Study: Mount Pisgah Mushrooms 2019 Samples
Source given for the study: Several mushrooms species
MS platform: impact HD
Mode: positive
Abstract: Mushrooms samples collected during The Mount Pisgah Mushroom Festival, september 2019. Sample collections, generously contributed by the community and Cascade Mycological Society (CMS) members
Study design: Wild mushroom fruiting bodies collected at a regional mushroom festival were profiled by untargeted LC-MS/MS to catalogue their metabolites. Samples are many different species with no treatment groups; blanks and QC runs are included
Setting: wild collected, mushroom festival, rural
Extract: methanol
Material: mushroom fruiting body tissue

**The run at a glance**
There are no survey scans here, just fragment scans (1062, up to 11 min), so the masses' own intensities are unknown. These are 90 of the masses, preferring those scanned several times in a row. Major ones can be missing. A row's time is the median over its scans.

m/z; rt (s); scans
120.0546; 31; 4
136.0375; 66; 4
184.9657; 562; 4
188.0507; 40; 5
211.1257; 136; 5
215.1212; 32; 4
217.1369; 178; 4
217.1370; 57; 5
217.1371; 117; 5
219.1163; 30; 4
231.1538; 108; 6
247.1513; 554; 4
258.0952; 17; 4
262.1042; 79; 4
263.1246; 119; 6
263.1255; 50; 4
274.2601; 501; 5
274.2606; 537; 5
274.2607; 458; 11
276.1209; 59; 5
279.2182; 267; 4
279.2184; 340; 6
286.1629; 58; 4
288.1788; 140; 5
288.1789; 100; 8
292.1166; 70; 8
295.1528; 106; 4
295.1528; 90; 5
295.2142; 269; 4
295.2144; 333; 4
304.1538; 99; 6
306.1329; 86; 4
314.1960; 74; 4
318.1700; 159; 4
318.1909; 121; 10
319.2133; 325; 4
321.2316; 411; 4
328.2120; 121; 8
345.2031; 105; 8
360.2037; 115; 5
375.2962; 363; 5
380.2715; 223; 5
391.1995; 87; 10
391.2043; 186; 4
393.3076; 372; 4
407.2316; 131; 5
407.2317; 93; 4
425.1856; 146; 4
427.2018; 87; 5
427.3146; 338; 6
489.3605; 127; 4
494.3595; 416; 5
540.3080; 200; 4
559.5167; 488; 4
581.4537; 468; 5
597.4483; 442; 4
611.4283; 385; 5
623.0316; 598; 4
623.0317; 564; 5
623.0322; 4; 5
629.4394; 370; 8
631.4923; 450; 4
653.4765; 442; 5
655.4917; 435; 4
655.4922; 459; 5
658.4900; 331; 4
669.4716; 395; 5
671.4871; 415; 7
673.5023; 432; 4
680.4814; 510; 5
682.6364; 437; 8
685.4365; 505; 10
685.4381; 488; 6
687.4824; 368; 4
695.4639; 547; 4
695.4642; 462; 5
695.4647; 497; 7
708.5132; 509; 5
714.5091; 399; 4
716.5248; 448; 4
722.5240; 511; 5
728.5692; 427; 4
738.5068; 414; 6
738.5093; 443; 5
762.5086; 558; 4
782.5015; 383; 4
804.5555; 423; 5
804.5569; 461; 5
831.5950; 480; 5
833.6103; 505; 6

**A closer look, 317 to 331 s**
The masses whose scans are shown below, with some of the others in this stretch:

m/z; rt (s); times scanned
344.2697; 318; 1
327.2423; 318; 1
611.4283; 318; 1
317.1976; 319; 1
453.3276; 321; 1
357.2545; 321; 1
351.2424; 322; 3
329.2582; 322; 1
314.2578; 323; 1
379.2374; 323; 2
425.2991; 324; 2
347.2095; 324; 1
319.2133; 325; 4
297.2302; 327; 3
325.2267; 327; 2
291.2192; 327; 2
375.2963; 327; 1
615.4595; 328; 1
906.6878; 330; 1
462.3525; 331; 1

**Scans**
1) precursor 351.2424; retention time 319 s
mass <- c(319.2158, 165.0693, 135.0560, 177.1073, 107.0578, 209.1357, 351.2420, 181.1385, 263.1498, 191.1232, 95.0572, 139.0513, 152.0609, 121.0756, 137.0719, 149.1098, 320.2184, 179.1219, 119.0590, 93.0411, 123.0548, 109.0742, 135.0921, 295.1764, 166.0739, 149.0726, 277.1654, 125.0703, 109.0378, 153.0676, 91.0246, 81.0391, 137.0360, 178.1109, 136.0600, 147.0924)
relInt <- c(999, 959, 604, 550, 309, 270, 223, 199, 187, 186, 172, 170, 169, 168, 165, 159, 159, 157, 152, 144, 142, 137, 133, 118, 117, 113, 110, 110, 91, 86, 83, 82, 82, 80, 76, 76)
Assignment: Ion formula probably C23H31N2O+. This scan alone may not settle the call.

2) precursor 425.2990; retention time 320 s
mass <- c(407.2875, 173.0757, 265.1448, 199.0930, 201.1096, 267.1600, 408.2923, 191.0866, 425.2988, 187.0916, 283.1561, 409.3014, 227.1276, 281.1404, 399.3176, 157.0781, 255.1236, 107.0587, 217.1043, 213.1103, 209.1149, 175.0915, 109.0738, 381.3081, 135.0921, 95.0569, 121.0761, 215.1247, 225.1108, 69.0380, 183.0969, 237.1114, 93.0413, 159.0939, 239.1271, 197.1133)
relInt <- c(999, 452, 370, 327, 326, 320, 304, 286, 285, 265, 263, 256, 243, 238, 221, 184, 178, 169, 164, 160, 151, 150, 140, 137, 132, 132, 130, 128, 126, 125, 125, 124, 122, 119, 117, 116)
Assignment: Losses from the precursor: H2O to 407.2875, CO2 to 381.3081. Low-mass fragments fit 135.0921 C8H11N2+, 121.0761 C7H9N2+.

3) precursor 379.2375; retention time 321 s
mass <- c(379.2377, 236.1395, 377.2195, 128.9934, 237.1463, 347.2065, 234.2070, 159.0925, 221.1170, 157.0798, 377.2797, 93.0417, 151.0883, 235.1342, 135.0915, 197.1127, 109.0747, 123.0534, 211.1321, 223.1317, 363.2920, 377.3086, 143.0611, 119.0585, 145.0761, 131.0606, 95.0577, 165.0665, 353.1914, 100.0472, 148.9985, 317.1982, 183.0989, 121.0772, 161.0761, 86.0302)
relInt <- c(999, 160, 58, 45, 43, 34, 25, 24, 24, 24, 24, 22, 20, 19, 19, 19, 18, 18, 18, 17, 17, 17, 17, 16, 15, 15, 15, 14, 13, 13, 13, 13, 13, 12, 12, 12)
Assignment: Ion formula probably C22H32N2NaO2+. Another ion of the same compound would help confirm this.

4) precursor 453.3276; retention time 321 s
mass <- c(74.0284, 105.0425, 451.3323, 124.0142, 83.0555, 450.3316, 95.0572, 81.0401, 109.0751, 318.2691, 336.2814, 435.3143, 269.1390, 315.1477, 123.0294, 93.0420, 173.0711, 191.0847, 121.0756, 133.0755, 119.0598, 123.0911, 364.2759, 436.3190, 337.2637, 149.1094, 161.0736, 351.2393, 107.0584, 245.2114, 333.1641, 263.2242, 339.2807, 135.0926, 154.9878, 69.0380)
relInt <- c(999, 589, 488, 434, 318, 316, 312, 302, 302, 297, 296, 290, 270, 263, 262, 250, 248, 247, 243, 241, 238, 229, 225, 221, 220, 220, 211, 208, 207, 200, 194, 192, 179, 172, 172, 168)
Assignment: Losses from the precursor: H2O to 435.3143. Low-mass fragments fit 133.0755 C8H9N2+, 123.0911 C7H11N2+, 121.0756 C7H9N2+, 119.0598 C7H7N2+.

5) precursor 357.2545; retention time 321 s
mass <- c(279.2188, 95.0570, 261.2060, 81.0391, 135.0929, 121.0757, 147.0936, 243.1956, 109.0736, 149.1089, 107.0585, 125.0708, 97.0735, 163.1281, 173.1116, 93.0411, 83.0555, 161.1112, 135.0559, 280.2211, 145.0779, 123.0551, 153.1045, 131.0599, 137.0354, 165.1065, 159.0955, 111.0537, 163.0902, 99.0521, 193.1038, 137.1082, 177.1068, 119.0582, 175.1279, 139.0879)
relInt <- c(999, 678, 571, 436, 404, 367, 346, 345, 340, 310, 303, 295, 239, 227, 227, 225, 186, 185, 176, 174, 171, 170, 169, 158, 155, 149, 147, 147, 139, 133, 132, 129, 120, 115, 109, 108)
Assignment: Ion formula probably C22H33N2O2+. Some main peaks are unassigned, so the spectrum may be mixed.

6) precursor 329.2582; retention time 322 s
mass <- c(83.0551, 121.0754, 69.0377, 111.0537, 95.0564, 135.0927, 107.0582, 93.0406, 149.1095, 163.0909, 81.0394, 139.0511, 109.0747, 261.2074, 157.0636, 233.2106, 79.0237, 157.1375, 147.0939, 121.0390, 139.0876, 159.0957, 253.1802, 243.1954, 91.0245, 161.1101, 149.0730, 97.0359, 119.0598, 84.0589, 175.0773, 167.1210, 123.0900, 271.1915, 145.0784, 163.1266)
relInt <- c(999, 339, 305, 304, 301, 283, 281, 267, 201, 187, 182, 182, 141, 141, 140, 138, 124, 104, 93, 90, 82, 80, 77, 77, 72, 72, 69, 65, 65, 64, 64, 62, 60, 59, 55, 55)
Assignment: Ion formula probably C21H33N2O+. This scan alone may not settle the call. Some main peaks are unassigned, so the spectrum may be mixed.

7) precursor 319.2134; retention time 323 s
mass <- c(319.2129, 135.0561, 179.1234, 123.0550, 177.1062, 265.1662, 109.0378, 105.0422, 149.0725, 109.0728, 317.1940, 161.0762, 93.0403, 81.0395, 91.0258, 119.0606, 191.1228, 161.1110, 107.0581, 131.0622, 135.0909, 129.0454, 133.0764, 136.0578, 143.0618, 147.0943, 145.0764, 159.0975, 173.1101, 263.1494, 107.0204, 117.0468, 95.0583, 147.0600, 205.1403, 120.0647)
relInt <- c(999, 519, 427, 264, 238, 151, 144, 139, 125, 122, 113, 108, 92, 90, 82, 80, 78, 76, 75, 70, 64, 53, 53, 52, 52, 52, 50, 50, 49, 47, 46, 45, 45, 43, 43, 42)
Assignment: Low-mass fragments fit 145.0764 C9H9N2+, 135.0909 C8H11N2+, 133.0764 C8H9N2+, 119.0606 C7H7N2+.

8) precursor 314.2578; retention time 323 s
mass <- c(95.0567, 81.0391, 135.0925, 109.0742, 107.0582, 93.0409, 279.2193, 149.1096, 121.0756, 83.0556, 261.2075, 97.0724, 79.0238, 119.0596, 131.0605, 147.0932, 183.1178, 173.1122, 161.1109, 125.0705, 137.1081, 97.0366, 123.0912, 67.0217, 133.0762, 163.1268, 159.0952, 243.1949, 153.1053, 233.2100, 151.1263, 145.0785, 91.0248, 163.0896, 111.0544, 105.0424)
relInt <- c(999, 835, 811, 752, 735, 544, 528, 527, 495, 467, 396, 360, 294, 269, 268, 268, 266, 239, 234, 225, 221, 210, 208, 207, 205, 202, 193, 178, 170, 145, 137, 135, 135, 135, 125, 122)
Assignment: Losses from the precursor: H2O + NH3 to 279.2193. Low-mass fragments fit 137.1081 C8H13N2+, 133.0762 C8H9N2+, 131.0605 C8H7N2+, 123.0912 C7H11N2+, 121.0756 C7H9N2+, 119.0596 C7H7N2+, 111.0544 C5H7N2O+.

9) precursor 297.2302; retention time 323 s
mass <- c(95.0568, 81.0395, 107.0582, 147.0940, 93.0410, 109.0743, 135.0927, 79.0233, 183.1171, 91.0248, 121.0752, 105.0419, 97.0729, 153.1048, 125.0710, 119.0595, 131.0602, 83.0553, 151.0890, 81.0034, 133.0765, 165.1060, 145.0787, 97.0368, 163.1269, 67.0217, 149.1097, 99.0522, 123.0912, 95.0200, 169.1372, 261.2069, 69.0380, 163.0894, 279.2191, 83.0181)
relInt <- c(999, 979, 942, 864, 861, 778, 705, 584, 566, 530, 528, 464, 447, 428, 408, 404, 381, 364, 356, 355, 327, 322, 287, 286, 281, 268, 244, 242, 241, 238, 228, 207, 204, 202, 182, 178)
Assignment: Losses from the precursor: H2O to 279.2191. Low-mass fragments fit 133.0765 C8H9N2+, 125.0710 C6H9N2O+, 123.0912 C7H11N2+, 121.0752 C7H9N2+.

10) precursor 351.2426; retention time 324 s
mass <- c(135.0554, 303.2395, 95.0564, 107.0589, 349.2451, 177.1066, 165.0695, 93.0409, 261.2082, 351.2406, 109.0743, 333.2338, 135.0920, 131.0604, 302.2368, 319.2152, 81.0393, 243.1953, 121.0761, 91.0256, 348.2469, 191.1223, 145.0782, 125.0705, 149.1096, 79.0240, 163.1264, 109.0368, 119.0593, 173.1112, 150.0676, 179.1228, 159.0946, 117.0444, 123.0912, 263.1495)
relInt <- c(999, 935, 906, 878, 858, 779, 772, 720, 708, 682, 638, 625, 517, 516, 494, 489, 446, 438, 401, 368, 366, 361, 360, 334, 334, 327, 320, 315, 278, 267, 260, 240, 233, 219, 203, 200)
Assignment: Losses from the precursor: CH4O to 319.2152, CH4S to 303.2395. Low-mass fragments fit 135.0920 C8H11N2+, 131.0604 C8H7N2+, 123.0912 C7H11N2+, 121.0761 C7H9N2+, 117.0444 C7H5N2+.

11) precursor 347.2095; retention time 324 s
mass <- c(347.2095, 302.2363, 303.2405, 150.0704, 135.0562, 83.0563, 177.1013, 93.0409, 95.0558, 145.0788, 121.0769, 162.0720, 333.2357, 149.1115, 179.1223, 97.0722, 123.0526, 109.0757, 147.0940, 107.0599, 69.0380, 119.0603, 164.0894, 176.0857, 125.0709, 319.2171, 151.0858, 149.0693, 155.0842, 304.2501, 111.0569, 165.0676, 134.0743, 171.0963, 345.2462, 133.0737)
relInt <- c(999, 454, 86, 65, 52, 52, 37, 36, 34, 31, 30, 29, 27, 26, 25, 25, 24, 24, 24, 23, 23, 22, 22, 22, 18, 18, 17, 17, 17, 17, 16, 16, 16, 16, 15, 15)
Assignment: Low-mass fragments fit 109.0757 C6H9N2+, 107.0599 C6H7N2+.

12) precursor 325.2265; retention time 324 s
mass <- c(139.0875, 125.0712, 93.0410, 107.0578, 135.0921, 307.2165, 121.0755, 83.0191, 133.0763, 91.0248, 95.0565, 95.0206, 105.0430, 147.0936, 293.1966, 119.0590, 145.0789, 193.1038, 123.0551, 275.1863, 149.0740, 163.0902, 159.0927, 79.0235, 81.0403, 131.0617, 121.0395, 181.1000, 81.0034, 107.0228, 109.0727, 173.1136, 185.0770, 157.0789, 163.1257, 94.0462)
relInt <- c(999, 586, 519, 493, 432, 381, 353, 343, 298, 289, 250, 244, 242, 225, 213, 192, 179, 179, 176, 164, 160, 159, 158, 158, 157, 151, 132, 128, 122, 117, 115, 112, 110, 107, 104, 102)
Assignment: Low-mass fragments fit 135.0921 C8H11N2+, 133.0763 C8H9N2+, 125.0712 C6H9N2O+, 121.0755 C7H9N2+.

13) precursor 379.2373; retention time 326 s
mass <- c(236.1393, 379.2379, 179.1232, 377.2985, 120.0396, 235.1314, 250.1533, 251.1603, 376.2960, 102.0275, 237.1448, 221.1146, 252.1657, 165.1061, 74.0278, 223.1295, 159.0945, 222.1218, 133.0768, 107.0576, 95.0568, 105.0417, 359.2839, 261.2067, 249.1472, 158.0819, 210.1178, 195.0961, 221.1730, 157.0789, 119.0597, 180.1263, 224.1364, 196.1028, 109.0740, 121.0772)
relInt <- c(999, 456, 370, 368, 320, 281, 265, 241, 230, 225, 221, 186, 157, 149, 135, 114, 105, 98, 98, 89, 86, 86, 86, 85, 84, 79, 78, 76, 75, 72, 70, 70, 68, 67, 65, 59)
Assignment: Ion formula probably C22H32N2NaO2+. Another ion of the same compound would help confirm this. Some main peaks are unassigned, so the spectrum may be mixed.

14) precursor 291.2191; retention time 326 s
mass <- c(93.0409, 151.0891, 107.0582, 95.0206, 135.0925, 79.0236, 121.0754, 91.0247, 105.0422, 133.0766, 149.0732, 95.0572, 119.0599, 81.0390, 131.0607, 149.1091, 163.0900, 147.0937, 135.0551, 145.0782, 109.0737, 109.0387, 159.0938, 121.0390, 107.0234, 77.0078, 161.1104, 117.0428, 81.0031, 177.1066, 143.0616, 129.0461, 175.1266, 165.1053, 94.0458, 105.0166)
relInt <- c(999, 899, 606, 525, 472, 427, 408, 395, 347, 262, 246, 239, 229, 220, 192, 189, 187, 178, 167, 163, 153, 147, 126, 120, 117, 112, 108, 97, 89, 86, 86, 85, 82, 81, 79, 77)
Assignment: Low-mass fragments fit 131.0607 C8H7N2+, 121.0754 C7H9N2+, 119.0599 C7H7N2+.

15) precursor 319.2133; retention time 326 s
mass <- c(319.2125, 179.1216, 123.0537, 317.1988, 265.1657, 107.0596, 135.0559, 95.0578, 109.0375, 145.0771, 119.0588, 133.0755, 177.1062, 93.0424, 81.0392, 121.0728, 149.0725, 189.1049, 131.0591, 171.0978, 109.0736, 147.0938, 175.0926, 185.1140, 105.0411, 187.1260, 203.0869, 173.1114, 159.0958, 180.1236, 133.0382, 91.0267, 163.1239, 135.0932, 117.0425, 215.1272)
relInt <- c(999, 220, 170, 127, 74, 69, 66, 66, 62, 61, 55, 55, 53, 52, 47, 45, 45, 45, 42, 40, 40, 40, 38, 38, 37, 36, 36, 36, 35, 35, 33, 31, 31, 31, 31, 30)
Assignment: Low-mass fragments fit 133.0755 C8H9N2+, 107.0596 C6H7N2+.

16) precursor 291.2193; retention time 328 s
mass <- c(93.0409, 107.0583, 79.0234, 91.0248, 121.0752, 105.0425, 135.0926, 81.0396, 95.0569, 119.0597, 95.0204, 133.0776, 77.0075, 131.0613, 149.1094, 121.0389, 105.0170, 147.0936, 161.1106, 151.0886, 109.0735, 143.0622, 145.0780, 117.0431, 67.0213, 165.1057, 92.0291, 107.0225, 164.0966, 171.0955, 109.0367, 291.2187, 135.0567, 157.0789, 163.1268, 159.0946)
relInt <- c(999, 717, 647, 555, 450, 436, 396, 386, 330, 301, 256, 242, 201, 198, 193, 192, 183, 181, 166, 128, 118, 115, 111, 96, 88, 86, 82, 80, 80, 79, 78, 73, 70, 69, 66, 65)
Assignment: Unassigned.

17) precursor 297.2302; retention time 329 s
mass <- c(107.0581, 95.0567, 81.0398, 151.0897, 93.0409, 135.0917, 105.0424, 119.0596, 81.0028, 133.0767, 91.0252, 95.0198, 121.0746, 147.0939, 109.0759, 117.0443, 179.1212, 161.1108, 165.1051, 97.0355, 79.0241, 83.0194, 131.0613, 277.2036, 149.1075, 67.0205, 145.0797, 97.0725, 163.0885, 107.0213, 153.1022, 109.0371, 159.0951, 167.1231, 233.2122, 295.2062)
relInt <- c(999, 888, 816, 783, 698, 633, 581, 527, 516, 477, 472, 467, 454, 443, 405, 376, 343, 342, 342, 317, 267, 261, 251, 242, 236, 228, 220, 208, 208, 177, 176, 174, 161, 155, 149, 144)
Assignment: Low-mass fragments fit 149.1075 C9H13N2+, 135.0917 C8H11N2+, 119.0596 C7H7N2+, 117.0443 C7H5N2+, 109.0759 C6H9N2+.

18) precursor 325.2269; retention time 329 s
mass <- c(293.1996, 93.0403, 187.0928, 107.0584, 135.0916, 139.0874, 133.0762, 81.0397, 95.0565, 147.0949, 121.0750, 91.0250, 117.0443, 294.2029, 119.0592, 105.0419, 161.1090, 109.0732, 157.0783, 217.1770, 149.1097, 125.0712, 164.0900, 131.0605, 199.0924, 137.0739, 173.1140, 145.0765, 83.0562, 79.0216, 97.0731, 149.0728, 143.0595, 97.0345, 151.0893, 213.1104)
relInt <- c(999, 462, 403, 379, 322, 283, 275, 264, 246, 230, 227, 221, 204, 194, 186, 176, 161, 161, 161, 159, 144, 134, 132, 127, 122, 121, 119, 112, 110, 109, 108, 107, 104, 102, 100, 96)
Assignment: Losses from the precursor: CH4O to 293.1996. Low-mass fragments fit 143.0595 C9H7N2+, 139.0874 C7H11N2O+, 135.0916 C8H11N2+, 133.0762 C8H9N2+, 131.0605 C8H7N2+, 125.0712 C6H9N2O+, 117.0443 C7H5N2+.

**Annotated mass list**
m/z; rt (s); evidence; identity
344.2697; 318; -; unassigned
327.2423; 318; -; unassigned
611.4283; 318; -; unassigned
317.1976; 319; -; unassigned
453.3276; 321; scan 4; unassigned
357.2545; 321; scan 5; tentatively C22H33N2O2+ (the spectrum may be mixed)
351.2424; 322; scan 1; tentatively C23H31N2O+
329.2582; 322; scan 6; tentatively C21H33N2O+ (the spectrum may be mixed)
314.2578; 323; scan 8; unassigned
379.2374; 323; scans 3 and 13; tentatively C22H32N2NaO2+
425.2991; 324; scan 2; unassigned
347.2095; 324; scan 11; unassigned
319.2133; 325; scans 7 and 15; unassigned
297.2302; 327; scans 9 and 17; unassigned
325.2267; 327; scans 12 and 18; unassigned
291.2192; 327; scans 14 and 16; unassigned
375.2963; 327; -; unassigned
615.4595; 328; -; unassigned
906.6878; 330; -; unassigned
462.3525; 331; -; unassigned